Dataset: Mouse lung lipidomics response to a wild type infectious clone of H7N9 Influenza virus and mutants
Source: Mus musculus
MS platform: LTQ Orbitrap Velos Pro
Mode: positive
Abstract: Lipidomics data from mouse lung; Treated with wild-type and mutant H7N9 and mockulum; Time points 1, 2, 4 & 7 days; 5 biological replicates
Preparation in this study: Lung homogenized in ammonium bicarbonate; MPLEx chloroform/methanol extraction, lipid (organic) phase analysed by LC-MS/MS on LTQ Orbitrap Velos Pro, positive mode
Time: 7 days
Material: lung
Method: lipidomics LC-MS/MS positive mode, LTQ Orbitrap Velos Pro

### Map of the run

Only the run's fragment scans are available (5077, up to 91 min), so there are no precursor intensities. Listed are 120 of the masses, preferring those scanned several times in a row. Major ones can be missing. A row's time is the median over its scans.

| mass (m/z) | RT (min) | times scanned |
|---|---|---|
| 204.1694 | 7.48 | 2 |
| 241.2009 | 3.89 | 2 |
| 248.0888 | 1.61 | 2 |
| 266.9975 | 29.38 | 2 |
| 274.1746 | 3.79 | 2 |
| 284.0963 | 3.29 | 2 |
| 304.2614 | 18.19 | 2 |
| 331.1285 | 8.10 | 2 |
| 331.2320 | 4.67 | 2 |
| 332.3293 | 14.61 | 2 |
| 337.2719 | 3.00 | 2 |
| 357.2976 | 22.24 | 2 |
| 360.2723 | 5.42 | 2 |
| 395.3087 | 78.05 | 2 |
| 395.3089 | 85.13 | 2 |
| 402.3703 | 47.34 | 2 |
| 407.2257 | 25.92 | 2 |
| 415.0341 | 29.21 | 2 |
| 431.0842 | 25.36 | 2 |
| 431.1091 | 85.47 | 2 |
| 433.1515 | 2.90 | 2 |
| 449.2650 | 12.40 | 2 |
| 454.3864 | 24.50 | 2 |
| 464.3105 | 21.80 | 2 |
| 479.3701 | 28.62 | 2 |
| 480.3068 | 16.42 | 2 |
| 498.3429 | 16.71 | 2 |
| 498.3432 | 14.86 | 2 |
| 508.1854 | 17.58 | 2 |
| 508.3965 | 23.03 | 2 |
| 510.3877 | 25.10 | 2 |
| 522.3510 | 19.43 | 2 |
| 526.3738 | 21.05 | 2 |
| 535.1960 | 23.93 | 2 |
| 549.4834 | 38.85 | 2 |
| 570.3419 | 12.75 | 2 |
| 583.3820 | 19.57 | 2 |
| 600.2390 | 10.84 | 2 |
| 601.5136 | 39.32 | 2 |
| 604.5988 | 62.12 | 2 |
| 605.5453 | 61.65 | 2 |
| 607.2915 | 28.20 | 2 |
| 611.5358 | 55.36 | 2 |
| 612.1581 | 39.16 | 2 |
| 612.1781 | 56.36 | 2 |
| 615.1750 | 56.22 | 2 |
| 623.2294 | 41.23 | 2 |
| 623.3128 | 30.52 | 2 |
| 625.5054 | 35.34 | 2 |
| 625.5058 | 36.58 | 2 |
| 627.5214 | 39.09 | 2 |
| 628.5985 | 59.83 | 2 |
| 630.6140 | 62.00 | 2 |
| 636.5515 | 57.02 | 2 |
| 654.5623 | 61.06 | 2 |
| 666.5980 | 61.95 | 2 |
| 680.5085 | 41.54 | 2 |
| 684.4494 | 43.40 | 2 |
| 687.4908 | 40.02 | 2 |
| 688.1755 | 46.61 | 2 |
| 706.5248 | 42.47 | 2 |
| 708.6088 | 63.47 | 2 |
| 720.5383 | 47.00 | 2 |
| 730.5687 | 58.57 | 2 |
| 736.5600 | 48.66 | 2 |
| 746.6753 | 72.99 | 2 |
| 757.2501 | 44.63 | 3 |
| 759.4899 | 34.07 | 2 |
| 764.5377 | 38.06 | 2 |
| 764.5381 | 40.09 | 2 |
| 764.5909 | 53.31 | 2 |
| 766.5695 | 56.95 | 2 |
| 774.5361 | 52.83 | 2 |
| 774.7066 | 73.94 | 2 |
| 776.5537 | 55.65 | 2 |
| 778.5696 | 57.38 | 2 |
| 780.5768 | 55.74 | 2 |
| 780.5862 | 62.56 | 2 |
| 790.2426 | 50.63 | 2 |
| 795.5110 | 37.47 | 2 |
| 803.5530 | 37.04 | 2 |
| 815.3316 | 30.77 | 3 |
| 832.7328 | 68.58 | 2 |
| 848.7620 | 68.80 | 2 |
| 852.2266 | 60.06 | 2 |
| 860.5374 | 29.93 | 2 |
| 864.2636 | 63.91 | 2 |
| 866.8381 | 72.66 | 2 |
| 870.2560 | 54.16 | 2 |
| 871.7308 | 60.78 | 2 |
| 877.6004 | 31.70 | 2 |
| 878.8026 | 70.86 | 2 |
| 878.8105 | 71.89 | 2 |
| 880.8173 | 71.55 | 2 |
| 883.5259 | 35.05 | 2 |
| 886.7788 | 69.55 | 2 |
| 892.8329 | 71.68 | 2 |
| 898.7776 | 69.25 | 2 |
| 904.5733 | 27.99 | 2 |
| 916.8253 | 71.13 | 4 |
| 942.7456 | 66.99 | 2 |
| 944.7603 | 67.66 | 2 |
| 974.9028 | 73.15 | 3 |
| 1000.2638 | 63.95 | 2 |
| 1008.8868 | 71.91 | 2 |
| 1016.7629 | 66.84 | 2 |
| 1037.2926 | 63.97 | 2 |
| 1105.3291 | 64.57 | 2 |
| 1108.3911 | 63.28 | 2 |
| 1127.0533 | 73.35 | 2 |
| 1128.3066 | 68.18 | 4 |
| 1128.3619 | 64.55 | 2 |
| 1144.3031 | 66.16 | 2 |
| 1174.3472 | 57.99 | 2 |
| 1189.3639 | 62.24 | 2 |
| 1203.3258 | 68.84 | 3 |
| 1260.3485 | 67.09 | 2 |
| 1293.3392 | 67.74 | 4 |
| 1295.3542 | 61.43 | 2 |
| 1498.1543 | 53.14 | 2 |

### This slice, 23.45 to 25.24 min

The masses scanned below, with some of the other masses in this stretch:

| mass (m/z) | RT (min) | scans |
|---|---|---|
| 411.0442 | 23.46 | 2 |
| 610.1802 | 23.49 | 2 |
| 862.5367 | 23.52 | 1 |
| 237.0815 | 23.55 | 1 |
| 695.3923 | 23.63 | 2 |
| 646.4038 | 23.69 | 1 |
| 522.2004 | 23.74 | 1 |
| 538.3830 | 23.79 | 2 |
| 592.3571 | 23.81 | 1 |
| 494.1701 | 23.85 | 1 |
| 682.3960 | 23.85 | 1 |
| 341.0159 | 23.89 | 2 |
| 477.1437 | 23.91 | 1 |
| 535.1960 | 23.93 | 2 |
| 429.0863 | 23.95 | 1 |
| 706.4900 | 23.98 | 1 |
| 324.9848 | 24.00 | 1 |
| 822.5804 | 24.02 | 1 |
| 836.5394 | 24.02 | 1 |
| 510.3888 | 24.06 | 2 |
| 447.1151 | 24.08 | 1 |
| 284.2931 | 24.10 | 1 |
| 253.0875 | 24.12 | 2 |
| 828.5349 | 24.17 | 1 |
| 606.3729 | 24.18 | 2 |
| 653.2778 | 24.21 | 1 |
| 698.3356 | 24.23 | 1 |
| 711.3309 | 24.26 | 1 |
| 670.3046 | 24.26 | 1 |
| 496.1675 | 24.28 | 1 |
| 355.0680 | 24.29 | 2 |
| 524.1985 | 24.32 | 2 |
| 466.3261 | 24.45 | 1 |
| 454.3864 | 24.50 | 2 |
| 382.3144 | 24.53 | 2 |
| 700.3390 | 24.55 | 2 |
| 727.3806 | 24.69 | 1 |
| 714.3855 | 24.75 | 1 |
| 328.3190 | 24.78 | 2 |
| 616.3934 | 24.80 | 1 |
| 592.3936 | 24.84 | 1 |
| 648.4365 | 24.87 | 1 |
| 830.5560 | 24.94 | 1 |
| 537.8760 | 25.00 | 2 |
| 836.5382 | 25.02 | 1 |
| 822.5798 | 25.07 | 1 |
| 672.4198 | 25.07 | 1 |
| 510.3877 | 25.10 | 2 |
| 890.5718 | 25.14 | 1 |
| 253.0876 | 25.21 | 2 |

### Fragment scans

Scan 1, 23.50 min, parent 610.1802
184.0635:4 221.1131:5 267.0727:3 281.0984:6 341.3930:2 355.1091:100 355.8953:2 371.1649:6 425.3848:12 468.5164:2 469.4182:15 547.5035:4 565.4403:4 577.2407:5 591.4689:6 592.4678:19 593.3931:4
Likely siloxane background ion. This scan alone may not settle the call.

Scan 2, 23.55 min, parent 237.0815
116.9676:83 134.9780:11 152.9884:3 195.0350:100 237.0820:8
Likely inorganic or metal-containing ion.

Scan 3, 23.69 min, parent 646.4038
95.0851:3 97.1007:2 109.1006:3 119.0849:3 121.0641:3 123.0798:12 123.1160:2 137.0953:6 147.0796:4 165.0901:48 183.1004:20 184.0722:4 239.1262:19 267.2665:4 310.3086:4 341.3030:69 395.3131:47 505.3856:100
Tentative composition C33H61NO9P+.
Peak assignments:
  123.0798 = C8H11O+
  137.0953 = C9H13O+
  165.0901 = C10H13O2+
  183.1004 = C10H15O3+
  239.1262 = C13H19O4+
  267.2665 = C18H35O+
  310.3086 = C20H40NO+
  341.3030 = C21H41O3+
  395.3131 = C24H43O4+
  505.3856 = C31H53O5+

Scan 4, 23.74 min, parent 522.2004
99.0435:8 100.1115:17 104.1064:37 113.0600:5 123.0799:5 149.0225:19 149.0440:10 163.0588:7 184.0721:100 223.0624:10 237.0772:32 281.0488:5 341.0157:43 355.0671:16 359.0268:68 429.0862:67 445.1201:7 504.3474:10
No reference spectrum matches. Formula: undetermined. By mass alone: 123.0799 C8H11O+, 104.1064 C5H14NO+, 100.1115 C6H14N+, 99.0435 C5H7O2+. Often a marker: 104.1064 (choline); isomers are possible.

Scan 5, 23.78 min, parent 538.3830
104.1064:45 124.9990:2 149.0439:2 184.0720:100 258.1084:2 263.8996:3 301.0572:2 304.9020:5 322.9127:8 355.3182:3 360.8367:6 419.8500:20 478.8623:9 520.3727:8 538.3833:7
Lipid: LPC 19:0 (C27H56NO7P, [M+H]+).
Peak assignments:
  104.1064 = C5H14NO+
  184.0720 = C5H15NO4P+
  520.3727 = C27H55NO6P+
  538.3833 = C27H57NO7P+ (precursor)

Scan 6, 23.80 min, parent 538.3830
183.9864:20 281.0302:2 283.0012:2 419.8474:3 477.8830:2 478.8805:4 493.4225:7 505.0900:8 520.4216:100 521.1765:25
Composition C27H57NO7P+; not identified further. This scan alone may not settle the call. Some main peaks are unassigned, so the spectrum may be mixed.

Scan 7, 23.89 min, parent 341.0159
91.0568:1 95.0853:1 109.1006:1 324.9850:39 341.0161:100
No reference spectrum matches. Tentative formulas, best first: C14H14ClN2O2S2+ 0.22.

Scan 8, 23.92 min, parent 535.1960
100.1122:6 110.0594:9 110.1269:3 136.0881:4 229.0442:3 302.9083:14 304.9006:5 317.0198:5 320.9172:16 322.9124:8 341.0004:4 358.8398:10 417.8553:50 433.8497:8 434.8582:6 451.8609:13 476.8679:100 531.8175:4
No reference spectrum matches. Formula: undetermined. By mass alone: 110.0594 C6H8NO+, 100.1122 C6H14N+.

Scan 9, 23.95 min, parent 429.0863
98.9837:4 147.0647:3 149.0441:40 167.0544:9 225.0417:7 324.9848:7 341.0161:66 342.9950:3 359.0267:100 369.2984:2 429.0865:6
Likely siloxane background ion.

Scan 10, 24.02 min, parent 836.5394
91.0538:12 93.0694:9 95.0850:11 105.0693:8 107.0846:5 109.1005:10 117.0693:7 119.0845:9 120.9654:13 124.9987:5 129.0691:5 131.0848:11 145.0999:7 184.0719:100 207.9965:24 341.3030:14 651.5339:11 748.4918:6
Likely formula C46H78NO10P ([M+H]+, ion C46H79NO10P+). Likely class: Glycerophospholipids.
Peak assignments:
  91.0538 = C7H7+
  93.0694 = C7H9+
  95.0850 = C7H11+
  105.0693 = C8H9+
  107.0846 = C8H11+
  109.1005 = C8H13+
  117.0693 = C9H9+
  119.0845 = C9H11+
  124.9987 = C2H6O4P+
  129.0691 = C10H9+
  131.0848 = C10H11+
  145.0999 = C11H13+
  184.0719 = C5H15NO4P+
  341.3030 = C21H41O3+
  651.5339 = C43H71O4+

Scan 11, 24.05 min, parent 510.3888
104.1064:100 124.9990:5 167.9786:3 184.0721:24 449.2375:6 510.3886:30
Likely the lipid LPC O-18:0 (C26H56NO6P, [M+H]+).
Peak assignments:
  104.1064 = C5H14NO+
  124.9990 = C2H6O4P+
  184.0721 = C5H15NO4P+
  510.3886 = C26H57NO6P+ (precursor)

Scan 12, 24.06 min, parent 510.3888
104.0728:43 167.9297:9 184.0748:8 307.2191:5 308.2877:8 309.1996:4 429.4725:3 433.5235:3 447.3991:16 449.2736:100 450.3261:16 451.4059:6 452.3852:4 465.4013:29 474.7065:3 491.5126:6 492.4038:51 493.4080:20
Tentative composition C26H57NO6P+. Some main peaks are unassigned, so the spectrum may be mixed.

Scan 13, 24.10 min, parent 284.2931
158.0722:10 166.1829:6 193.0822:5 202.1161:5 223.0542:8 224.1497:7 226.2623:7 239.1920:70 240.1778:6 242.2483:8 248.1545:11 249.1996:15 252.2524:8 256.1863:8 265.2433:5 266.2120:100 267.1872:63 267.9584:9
Tentative composition C18H38NO+. Some main peaks are unassigned, so the spectrum may be mixed.

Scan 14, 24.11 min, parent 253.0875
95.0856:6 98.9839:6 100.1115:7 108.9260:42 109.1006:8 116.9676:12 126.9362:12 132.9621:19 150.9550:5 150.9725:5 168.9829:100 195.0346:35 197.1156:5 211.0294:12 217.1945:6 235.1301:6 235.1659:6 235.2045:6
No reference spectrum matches. Formula: undetermined. By mass alone: 109.1006 C8H13+, 95.0856 C7H11+.

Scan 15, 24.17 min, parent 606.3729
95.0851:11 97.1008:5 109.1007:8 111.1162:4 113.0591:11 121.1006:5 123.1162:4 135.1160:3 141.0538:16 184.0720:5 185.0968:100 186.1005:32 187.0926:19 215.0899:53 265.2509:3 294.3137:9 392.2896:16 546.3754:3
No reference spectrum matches. Formula: undetermined. By mass alone: 141.0538 C7H9O3+, 113.0591 C6H9O2+, 109.1007 C8H13+, 97.1008 C7H13+, 95.0851 C7H11+.

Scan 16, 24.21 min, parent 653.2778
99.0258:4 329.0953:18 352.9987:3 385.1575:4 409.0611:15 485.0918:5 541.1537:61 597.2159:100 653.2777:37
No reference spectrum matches. Tentative formulas, best first: C36H42N2NaO8+ 0.08. Losses from the precursor: C4H8 to 597.2159.

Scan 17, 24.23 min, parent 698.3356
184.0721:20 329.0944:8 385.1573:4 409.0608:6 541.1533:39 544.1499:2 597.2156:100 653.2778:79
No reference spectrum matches. Tentative formulas, best first: C34H52NO14+ 0.10. Losses from the precursor: C2H7N to 653.2778.

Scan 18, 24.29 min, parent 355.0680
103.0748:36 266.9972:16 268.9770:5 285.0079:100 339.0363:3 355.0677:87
Likely siloxane background ion.

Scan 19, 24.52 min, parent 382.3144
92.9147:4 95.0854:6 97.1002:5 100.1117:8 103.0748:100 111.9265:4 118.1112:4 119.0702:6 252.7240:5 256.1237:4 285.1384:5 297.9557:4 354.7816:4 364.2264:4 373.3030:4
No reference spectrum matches. Formula: undetermined. By mass alone: 119.0702 C5H11O3+, 103.0748 C5H11O2+, 100.1117 C6H14N+, 95.0854 C7H11+.

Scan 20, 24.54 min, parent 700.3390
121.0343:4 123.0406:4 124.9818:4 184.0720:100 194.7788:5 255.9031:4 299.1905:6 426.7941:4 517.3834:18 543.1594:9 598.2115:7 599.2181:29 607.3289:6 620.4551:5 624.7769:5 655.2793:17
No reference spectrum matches. Formula: undetermined.

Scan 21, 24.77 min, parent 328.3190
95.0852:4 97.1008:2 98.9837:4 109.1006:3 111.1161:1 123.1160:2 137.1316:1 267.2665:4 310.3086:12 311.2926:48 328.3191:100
[M+H]+ of C20H41NO2: NAE 18:0, CCCCCCCCCCCCCCCCCC(=O)NCCO, or an isomer much like it. Likely class: Organonitrogen compounds.
Peak assignments:
  95.0852 = C7H11+
  97.1008 = C7H13+
  109.1006 = C8H13+
  123.1160 = C9H15+
  267.2665 = C18H35O+
  310.3086 = C20H40NO+
  311.2926 = C20H39O2+
  328.3191 = C20H42NO2+ (precursor)
Structure candidates for C20H41NO2 [M+H]+, most likely first:
  NAE 18:0, CCCCCCCCCCCCCCCCCC(=O)NCCO (0.40)
  something else (0.60)

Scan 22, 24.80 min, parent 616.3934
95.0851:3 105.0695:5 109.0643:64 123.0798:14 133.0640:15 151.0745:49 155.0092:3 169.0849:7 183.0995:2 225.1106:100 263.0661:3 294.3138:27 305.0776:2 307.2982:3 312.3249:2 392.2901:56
Tentative composition C32H59NO8P+.
Peak assignments:
  105.0695 = C8H9+
  109.0643 = C7H9O+
  123.0798 = C8H11O+
  133.0640 = C9H9O+
  151.0745 = C9H11O2+
  169.0849 = C9H13O3+
  225.1106 = C12H17O4+
  294.3138 = C20H40N+
  392.2901 = C20H43NO4P+

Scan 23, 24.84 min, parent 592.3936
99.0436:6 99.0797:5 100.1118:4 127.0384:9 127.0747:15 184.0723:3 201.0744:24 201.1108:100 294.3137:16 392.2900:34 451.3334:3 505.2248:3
Tentative composition C30H59NO8P+. Likely class: Glycerophospholipids.
Peak assignments:
  99.0436 = C5H7O2+
  99.0797 = C6H11O+
  100.1118 = C6H14N+
  127.0384 = C6H7O3+
  127.0747 = C7H11O2+
  201.0744 = C9H13O5+
  201.1108 = C10H17O4+
  294.3137 = C20H40N+
  392.2900 = C20H43NO4P+

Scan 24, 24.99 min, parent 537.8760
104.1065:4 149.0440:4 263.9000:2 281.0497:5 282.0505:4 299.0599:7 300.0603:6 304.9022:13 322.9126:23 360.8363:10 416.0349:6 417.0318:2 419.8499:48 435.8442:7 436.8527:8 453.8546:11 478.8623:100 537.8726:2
Likely inorganic or metal-containing ion.

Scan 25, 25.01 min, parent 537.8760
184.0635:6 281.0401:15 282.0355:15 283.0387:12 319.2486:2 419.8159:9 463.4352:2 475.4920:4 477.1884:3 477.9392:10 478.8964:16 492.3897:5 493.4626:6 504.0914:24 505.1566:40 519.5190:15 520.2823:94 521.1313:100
Likely inorganic or metal-containing ion. This scan alone may not settle the call.

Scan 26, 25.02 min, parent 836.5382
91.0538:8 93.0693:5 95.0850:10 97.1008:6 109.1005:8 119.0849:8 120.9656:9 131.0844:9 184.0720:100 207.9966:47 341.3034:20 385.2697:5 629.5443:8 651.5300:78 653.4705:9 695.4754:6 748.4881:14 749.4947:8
Lipid: PS 40:6 (C46H78NO10P, [M+H]+).
Peak assignments:
  91.0538 = C7H7+
  93.0693 = C7H9+
  95.0850 = C7H11+
  97.1008 = C7H13+
  109.1005 = C8H13+
  119.0849 = C9H11+
  131.0844 = C10H11+
  341.3034 = C21H41O3+
  385.2697 = C18H42O6P+
  629.5443 = C41H73O4+
  653.4705 = C34H70O9P+
  695.4754 = C43H68O5P+
  748.4881 = C42H71NO8P+

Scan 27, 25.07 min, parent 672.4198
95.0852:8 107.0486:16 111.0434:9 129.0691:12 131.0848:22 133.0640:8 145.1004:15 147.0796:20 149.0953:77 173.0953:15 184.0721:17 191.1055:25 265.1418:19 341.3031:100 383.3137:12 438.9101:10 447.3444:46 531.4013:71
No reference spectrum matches. Tentative formulas, best first: C35H63NO9P+ 0.41. Losses from the precursor: C2H8NO4P to 531.4013. By mass alone: 149.0953 C10H13O+, 145.1004 C11H13+, 131.0848 C10H11+, 129.0691 C10H9+, 111.0434 C6H7O2+, 107.0486 C7H7O+, 95.0852 C7H11+.

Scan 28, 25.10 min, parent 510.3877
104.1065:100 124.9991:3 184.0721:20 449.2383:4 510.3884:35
Likely the lipid LPC O-18:0 (C26H56NO6P, [M+H]+).
Peak assignments:
  104.1065 = C5H14NO+
  184.0721 = C5H15NO4P+
  510.3884 = C26H57NO6P+ (precursor)

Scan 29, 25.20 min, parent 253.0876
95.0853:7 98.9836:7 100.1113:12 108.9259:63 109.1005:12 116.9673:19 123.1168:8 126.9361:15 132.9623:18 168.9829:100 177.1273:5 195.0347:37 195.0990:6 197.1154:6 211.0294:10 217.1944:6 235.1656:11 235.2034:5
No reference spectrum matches. Formula: undetermined. By mass alone: 123.1168 C9H15+, 109.1005 C8H13+, 95.0853 C7H11+.

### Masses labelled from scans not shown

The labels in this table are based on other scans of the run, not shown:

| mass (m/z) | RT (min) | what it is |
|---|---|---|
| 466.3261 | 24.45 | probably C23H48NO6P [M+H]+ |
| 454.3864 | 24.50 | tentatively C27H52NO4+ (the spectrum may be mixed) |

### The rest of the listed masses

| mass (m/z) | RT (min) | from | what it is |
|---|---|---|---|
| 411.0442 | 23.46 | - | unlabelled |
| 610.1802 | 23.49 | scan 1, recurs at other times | probably a siloxane background ion (perhaps background, or a peak's tail) |
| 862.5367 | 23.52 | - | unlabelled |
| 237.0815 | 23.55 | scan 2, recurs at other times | probably an inorganic or metal-containing ion (perhaps background, or a peak's tail) |
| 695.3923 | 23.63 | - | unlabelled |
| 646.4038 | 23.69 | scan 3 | tentatively C33H61NO9P+ |
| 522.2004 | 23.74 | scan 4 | unlabelled |
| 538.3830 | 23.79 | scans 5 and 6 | LPC 19:0, C27H56NO7P [M+H]+ |
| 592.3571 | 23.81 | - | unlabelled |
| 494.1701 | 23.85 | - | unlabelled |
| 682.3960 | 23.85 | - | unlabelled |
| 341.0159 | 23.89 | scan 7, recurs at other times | unlabelled (perhaps background, or a peak's tail) |
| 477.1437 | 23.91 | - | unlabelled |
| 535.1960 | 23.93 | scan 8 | unlabelled |
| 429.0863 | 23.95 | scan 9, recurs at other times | probably a siloxane background ion (perhaps background, or a peak's tail) |
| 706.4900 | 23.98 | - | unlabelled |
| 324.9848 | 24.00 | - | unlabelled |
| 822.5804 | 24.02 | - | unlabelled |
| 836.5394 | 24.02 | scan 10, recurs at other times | probably C46H78NO10P [M+H]+ (perhaps background, or a peak's tail) |
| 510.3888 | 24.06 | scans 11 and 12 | likely LPC O-18:0, C26H56NO6P [M+H]+ |
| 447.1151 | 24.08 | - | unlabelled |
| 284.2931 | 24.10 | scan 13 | tentatively C18H38NO+ (the spectrum may be mixed) |
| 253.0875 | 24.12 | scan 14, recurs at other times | unlabelled (perhaps background, or a peak's tail) |
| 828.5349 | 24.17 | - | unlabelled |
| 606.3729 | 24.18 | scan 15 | unlabelled |
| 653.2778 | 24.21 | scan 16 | unlabelled |
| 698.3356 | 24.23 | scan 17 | unlabelled |
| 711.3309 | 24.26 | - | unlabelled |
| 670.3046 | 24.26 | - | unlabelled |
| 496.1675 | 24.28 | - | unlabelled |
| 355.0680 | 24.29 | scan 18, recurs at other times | probably a siloxane background ion (perhaps background, or a peak's tail) |
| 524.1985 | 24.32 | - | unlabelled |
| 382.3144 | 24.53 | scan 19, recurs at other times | unlabelled (perhaps background, or a peak's tail) |
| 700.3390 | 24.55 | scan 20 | unlabelled |
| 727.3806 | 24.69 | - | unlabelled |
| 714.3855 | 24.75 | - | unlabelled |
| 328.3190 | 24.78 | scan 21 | NAE 18:0 or an isomer, C20H41NO2 [M+H]+ |
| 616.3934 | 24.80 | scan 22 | tentatively C32H59NO8P+ |
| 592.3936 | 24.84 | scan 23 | tentatively C30H59NO8P+ |
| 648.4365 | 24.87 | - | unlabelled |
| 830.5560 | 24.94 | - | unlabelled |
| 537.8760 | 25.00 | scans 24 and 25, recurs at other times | probably an inorganic or metal-containing ion (perhaps background, or a peak's tail) |
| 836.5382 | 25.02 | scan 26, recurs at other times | PS 40:6, C46H78NO10P [M+H]+ (perhaps background, or a peak's tail) |
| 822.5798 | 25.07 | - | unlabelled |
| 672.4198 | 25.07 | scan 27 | unlabelled |
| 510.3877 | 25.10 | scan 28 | likely LPC O-18:0, C26H56NO6P [M+H]+ |
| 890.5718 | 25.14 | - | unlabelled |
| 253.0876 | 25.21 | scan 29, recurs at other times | unlabelled (perhaps background, or a peak's tail) |